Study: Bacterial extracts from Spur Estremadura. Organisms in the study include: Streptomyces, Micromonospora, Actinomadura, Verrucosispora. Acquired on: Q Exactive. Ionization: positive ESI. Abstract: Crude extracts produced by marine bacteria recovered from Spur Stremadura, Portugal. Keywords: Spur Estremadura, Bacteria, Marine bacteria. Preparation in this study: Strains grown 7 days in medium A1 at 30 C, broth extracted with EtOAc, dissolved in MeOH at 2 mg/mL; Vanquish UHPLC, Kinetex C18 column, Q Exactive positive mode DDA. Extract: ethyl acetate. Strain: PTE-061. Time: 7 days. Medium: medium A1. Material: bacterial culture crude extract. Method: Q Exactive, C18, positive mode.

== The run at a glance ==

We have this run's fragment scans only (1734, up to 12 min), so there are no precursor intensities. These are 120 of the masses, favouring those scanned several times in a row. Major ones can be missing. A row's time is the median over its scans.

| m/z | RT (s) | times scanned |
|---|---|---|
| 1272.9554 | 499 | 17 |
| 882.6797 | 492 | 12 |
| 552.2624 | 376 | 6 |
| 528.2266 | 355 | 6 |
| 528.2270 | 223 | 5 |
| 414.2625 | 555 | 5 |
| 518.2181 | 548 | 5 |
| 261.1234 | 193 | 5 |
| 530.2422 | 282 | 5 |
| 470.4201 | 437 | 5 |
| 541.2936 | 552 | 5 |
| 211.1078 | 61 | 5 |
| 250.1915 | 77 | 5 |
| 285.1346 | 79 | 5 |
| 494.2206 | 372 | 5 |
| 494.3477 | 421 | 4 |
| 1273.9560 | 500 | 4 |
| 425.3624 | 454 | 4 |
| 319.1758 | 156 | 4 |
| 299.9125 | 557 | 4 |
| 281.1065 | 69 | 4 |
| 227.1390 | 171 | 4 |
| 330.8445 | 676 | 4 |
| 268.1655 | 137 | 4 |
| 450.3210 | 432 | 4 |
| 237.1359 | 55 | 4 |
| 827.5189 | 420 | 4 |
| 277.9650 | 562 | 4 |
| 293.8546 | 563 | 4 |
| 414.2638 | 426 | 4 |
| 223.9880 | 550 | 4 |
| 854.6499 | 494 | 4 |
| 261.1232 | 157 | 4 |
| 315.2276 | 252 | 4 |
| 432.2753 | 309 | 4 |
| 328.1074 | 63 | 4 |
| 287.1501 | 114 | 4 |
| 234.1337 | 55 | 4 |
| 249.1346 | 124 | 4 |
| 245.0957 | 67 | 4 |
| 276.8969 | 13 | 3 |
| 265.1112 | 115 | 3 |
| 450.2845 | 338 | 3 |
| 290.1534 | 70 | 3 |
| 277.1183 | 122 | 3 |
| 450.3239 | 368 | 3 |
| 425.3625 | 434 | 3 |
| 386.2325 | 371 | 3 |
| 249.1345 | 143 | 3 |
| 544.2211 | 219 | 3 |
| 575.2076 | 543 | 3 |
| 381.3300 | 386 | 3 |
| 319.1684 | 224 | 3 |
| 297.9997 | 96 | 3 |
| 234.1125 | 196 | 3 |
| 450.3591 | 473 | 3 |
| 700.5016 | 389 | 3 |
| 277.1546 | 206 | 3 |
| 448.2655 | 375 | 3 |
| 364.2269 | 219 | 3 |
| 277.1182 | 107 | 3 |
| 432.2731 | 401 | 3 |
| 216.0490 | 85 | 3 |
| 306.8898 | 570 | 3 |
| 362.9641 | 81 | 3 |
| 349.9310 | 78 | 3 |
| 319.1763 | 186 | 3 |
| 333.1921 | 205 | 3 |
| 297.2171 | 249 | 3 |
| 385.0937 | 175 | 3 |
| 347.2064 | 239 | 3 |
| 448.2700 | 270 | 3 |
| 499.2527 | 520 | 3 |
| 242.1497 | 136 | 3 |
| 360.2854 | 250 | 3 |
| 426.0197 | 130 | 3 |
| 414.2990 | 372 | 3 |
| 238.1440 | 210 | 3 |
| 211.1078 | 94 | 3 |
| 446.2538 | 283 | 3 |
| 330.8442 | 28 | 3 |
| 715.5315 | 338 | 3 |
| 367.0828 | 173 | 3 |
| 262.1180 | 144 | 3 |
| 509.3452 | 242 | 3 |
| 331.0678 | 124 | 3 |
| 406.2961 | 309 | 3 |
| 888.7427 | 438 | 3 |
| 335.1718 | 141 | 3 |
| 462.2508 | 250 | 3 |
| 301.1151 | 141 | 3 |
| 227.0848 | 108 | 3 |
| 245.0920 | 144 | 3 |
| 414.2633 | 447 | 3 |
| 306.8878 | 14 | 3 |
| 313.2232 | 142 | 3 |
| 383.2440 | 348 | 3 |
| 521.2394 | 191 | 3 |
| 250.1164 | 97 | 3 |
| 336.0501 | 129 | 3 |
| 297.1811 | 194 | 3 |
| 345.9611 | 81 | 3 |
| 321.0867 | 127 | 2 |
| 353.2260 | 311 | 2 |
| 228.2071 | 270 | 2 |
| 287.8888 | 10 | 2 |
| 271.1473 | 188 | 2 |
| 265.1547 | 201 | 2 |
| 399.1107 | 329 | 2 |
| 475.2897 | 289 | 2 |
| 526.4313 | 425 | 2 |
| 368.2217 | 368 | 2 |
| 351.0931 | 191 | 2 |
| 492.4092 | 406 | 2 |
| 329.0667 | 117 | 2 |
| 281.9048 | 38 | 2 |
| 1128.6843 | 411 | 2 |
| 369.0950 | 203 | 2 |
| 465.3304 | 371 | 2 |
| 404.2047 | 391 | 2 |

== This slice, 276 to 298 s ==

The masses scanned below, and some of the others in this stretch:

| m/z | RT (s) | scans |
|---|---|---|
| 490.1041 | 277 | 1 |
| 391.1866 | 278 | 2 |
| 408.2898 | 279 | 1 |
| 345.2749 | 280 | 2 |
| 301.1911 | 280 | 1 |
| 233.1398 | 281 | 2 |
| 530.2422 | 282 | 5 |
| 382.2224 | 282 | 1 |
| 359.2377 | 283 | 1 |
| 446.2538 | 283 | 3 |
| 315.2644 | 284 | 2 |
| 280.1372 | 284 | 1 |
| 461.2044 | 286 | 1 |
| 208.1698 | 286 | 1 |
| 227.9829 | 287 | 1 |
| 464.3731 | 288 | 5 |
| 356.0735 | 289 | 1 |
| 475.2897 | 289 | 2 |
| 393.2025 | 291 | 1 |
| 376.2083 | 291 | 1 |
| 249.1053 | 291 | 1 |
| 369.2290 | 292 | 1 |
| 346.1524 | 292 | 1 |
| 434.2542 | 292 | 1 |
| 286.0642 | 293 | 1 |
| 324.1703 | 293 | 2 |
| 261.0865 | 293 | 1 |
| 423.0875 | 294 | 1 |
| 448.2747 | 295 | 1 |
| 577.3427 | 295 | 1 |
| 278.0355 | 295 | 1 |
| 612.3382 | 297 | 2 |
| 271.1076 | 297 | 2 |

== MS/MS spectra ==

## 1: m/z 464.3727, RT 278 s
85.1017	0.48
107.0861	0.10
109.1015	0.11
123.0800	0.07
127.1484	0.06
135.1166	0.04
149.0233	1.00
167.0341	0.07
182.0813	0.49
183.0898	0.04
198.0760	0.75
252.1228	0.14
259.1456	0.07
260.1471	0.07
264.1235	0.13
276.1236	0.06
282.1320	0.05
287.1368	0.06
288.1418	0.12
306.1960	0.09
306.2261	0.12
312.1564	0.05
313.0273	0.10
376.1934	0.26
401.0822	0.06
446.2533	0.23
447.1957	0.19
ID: Tentative composition C28H50NO4+. Likely class: Benzene and substituted derivatives.
Peak assignments: m/z 252.1228 C13H18NO4+; m/z 198.0760 C9H12NO4+; m/z 182.0813 C9H12NO3+; m/z 167.0341 C8H7O4+; m/z 149.0233 C8H5O3+; m/z 135.1166 C10H15+; m/z 127.1484 C9H19+; m/z 123.0800 C8H11O+; m/z 109.1015 C8H13+; m/z 107.0861 C8H11+; m/z 85.1017 C6H13+
Chance of each structure for C28H46O4 [M+NH4]+: 16% Didecyl phthalate, CCCCCCCCCCOC(=O)c1ccccc1C(=O)OCCCCCCCCCC; 84% something else

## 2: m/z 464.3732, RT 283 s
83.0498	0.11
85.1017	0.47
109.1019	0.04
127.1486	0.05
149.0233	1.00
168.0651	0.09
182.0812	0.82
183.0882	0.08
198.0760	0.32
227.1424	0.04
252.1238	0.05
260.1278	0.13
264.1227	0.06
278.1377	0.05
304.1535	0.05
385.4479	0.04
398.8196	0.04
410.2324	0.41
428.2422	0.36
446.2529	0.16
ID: Ion formula C28H50NO4+; adduct and structure open. Likely class: Benzene and substituted derivatives.
Peak assignments: m/z 252.1238 C13H18NO4+; m/z 227.1424 C16H19O+; m/z 198.0760 C9H12NO4+; m/z 182.0812 C9H12NO3+; m/z 168.0651 C8H10NO3+; m/z 149.0233 C8H5O3+; m/z 127.1486 C9H19+; m/z 109.1019 C8H13+; m/z 85.1017 C6H13+; m/z 83.0498 C5H7O+

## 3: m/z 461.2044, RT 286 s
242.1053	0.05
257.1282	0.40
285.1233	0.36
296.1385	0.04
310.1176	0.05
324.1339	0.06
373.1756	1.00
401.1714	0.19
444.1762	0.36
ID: Formula candidates: C22H29N4O7+, score 0.36.

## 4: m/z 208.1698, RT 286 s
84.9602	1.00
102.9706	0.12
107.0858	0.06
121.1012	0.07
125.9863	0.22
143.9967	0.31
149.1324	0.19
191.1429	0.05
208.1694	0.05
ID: Tentative composition C13H22NO+. This scan alone may not settle the call. Much of the strong signal is not assigned to this ion.

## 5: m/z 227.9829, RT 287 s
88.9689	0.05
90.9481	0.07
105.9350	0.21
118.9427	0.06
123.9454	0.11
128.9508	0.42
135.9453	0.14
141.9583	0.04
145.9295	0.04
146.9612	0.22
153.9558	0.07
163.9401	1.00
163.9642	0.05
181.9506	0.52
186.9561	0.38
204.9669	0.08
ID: Likely inorganic or metal-containing ion.

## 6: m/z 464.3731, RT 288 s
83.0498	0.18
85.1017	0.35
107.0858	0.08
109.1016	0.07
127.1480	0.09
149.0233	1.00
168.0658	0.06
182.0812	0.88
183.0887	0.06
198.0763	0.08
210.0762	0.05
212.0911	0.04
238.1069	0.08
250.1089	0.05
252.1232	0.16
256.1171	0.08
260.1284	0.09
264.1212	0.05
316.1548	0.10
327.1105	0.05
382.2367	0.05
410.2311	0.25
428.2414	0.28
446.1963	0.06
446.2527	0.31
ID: Tentative composition C28H50NO4+. Likely class: Benzene and substituted derivatives.
Peak assignments: m/z 252.1232 C13H18NO4+; m/z 238.1069 C12H16NO4+; m/z 212.0911 C10H14NO4+; m/z 210.0762 C10H12NO4+; m/z 198.0763 C9H12NO4+; m/z 182.0812 C9H12NO3+; m/z 168.0658 C8H10NO3+; m/z 149.0233 C8H5O3+; m/z 127.1480 C9H19+; m/z 109.1016 C8H13+; m/z 107.0858 C8H11+; m/z 85.1017 C6H13+; m/z 83.0498 C5H7O+

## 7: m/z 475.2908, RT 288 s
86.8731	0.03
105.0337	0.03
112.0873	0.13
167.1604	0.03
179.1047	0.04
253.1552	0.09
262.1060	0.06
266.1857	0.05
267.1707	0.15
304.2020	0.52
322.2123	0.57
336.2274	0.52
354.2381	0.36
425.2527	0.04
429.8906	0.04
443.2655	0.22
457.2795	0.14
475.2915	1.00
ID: Precursor loses H2O to 457.2795, CH4O to 443.2655. By mass alone: 112.0873 C5H10N3+. Formula candidates: C25H39N4O5+, score 0.29.

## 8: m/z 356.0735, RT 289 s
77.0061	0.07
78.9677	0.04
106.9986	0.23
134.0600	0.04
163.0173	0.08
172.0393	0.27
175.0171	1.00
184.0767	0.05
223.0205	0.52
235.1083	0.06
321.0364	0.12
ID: Precursor loses H2O + NH3 to 321.0364. Formula candidates: C14H18N3O4S2+, score 0.81. The first would be C14H17N3O4S2 as [M+H]+. If C14H18N3O4S2+: peaks explained: 321.0364 C14H13N2O3S2+, 235.1083 C12H15N2O3+, 223.0205 C6H11N2O3S2+, 184.0767 C12H10NO+, 134.0600 C8H8NO+, 106.9986 C3H7S2+, 78.9677 CH3S2+, 77.0061 C2H5OS+.

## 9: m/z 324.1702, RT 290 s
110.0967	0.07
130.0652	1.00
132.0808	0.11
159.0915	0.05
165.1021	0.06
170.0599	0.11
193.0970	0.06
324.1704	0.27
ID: Tentative composition C19H22N3O2+.
Peak assignments: m/z 324.1704 C19H22N3O2+ precursor; m/z 193.0970 C10H13N2O2+ loss of C9H9N; m/z 170.0599 C11H8NO+ loss of C8H14N2O; m/z 165.1021 C9H13N2O+ loss of C10H9NO; m/z 159.0915 C10H11N2+ loss of C9H11NO2; m/z 132.0808 C9H10N+ loss of C10H12N2O2; m/z 130.0652 C9H8N+ loss of C10H14N2O2; m/z 110.0967 C7H12N+

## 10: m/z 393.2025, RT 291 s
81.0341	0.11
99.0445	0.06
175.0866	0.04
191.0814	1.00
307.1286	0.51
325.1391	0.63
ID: C20H29N2O6+; most likely C20H28N2O6 as [M+H]+. No structure assigned. Likely class: Diazanaphthalenes.
Peak assignments: m/z 325.1391 C15H21N2O6+ loss of C5H8; m/z 307.1286 C15H19N2O5+ loss of C5H10O; m/z 191.0814 C10H11N2O2+; m/z 175.0866 C10H11N2O+; m/z 99.0445 C5H7O2+; m/z 81.0341 C5H5O+
Chance of each structure for C20H28N2O6 [M+H]+: 45% CC(C)=CCn1c(=O)c(=O)n(CC(O)C(O)C(O)CO)c2cc(C)c(C)cc21; 26% Hunanamycin A, Cc1cc2c3c(c1C)C(C)(C)CCn3c(=O)c(=O)n2CC(O)C(O)C(O)CO; 29% something else

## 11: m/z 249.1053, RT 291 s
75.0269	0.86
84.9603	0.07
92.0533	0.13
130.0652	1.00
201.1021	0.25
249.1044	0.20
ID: [M+H]+ of C13H16N2OS, probably 2-(1H-indol-3-yl)-N-(2-methylsulfanylethyl)acetamide, CSCCNC(=O)Cc1c[nH]c2ccccc12. Likely class: Indoles and derivatives.
Peak assignments: m/z 249.1044 C13H17N2OS+ precursor; m/z 201.1021 C12H13N2O+ loss of CH4S; m/z 130.0652 C9H8N+ indolylmethyl (quinolinium); m/z 92.0533 C3H10NS+ loss of C10H7NO; m/z 75.0269 C3H7S+ loss of C10H10N2O
Chance of each structure for C13H16N2OS [M+H]+: 76% 2-(1H-indol-3-yl)-N-(2-methylsulfanylethyl)acetamide, CSCCNC(=O)Cc1c[nH]c2ccccc12; 24% something else

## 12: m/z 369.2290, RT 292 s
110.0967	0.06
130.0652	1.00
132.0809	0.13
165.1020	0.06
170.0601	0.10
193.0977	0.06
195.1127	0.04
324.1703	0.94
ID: Tentative composition C21H29N4O2+.
Peak assignments: m/z 324.1703 C19H22N3O2+ loss of C2H7N; m/z 195.1127 C10H15N2O2+ loss of C11H14N2; m/z 193.0977 C10H13N2O2+ loss of C11H16N2; m/z 170.0601 C11H8NO+ loss of C10H21N3O; m/z 165.1020 C9H13N2O+; m/z 132.0809 C9H10N+; m/z 130.0652 C9H8N+; m/z 110.0967 C7H12N+
Chance of each structure for C21H28N4O2 [M+H]+: 44% CN(C)CCCN1CC(=O)N2C(Cc3c([nH]c4ccccc34)C2(C)C)C1=O; 56% something else

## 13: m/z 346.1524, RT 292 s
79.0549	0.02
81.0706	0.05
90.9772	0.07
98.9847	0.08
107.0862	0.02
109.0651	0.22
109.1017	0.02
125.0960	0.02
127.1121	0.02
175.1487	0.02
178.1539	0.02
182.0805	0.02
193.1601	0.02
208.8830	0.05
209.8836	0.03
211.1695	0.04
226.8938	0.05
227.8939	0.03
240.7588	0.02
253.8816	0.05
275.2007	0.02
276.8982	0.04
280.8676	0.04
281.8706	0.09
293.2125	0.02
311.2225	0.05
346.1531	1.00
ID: Tentative composition C19H21N3NaO2+. This ion alone may not settle the call.

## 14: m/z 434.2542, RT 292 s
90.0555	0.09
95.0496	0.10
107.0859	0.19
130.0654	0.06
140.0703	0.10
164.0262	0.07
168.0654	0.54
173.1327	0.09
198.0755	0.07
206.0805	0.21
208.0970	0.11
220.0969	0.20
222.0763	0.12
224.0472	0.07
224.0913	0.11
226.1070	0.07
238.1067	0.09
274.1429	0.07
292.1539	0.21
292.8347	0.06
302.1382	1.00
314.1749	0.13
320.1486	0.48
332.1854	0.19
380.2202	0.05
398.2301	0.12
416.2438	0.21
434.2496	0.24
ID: C24H36NO6+; most likely C24H35NO6 as [M+H]+. No structure assigned.
Peak assignments: m/z 434.2496 C24H36NO6+ precursor; m/z 416.2438 C24H34NO5+ loss of H2O; m/z 332.1854 C19H26NO4+ loss of C5H10O2; m/z 320.1486 C17H22NO5+ loss of C7H14O; m/z 314.1749 C19H24NO3+ loss of C5H12O3; m/z 302.1382 C17H20NO4+ loss of C7H16O2; m/z 292.1539 C16H22NO4+ loss of C8H14O2; m/z 274.1429 C16H20NO3+ loss of C8H16O3; m/z 238.1067 C12H16NO4+ loss of C12H20O2; m/z 226.1070 C11H16NO4+; m/z 224.0913 C11H14NO4+; m/z 222.0763 C11H12NO4+; m/z 220.0969 C12H14NO3+; m/z 208.0970 C11H14NO3+; m/z 206.0805 C11H12NO3+; m/z 198.0755 C9H12NO4+; m/z 173.1327 C13H17+; m/z 168.0654 C8H10NO3+; m/z 140.0703 C7H10NO2+; m/z 130.0654 C9H8N+; m/z 107.0859 C8H11+; m/z 95.0496 C6H7O+; m/z 90.0555 C3H8NO2+

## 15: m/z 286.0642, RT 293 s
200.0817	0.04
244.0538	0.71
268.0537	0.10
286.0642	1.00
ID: C14H12N3O2S+; most likely C14H11N3O2S as [M+H]+. No structure assigned.
Peak assignments: m/z 286.0642 C14H12N3O2S+ precursor; m/z 268.0537 C14H10N3OS+ loss of H2O; m/z 244.0538 C12H10N3OS+ loss of C2H2O; m/z 200.0817 C11H10N3O+ loss of C3H2OS
Chance of each structure for C14H11N3O2S [M+H]+: 16% CC(=O)Nc1cccc(-n2sc3ncccc3c2=O)c1; 84% something else

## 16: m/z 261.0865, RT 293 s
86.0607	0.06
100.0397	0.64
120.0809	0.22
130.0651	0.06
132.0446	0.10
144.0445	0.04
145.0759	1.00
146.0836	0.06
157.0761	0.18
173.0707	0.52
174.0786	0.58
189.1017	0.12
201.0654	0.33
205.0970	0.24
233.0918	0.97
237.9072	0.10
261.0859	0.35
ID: Precursor loses CO to 233.0918, C2H4O2 to 201.0654. Formula candidates: C13H13N2O4+, score 0.61. The first would be C13H12N2O4 as [M+H]+. If C13H13N2O4+: peaks explained: 233.0918 C12H13N2O3+, 205.0970 C11H13N2O2+, 201.0654 C11H9N2O2+, 189.1017 C11H13N2O+, 173.0707 C10H9N2O+, 157.0761 C10H9N2+, 145.0759 C9H9N2+, 144.0445 C9H6NO+, 132.0446 C8H6NO+, 130.0651 C9H8N+, 120.0809 C8H10N+, 100.0397 C4H6NO2+, 86.0607 C4H8NO+.

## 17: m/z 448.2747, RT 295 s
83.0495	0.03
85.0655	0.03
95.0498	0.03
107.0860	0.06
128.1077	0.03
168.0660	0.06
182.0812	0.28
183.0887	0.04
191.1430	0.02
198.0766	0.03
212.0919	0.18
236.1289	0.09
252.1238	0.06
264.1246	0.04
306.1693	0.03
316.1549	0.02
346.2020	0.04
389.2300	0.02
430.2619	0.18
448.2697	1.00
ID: By mass alone: 168.0660 C8H10NO3+, 128.1077 C7H14NO+, 107.0860 C8H11+, 95.0498 C6H7O+, 85.0655 C5H9O+, 83.0495 C5H7O+.

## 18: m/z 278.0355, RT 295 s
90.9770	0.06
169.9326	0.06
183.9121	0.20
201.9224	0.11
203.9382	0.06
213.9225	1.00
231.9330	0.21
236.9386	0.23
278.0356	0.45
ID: Likely inorganic or metal-containing ion.

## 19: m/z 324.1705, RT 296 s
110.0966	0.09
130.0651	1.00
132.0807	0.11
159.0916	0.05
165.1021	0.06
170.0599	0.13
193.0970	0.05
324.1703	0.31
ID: Tentative composition C19H22N3O2+.
Peak assignments: m/z 324.1703 C19H22N3O2+ precursor; m/z 193.0970 C10H13N2O2+ loss of C9H9N; m/z 170.0599 C11H8NO+ loss of C8H14N2O; m/z 165.1021 C9H13N2O+ loss of C10H9NO; m/z 159.0916 C10H11N2+ loss of C9H11NO2; m/z 132.0807 C9H10N+ loss of C10H12N2O2; m/z 130.0651 C9H8N+ loss of C10H14N2O2; m/z 110.0966 C7H12N+

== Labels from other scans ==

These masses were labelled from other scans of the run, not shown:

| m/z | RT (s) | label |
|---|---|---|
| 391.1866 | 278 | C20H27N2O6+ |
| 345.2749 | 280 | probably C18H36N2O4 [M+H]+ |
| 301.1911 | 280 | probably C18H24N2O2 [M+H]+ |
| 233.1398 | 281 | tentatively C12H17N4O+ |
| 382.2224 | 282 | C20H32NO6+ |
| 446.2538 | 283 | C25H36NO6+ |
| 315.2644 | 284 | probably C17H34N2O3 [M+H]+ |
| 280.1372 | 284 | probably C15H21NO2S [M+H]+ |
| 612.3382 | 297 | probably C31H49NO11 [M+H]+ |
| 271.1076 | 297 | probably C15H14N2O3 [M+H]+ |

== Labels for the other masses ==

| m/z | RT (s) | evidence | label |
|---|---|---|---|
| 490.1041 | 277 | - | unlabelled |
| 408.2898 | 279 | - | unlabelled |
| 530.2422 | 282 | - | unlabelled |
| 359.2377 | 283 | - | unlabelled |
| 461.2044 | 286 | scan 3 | unlabelled |
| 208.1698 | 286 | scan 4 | tentatively C13H22NO+ (the spectrum may be mixed) |
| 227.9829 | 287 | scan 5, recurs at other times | probably an inorganic or metal-containing ion (perhaps background, or a peak's tail) |
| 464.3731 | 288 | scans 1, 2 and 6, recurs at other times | tentatively C28H50NO4+ (perhaps background, or a peak's tail) |
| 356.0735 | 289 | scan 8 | unlabelled |
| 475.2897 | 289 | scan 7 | unlabelled |
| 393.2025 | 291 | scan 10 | probably C20H28N2O6 [M+H]+ |
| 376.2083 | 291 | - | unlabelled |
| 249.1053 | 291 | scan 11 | likely 2-(1H-indol-3-yl)-N-(2-methylsulfanylethyl)acetamide, C13H16N2OS [M+H]+ |
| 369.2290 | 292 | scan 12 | tentatively C21H29N4O2+ |
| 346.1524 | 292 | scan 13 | tentatively C19H21N3NaO2+ |
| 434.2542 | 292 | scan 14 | probably C24H35NO6 [M+H]+ |
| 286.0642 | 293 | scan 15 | probably C14H11N3O2S [M+H]+ |
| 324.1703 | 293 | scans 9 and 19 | tentatively C19H22N3O2+ |
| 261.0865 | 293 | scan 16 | unlabelled |
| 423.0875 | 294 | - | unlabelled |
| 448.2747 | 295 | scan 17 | unlabelled |
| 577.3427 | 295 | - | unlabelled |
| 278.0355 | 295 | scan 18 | probably an inorganic or metal-containing ion |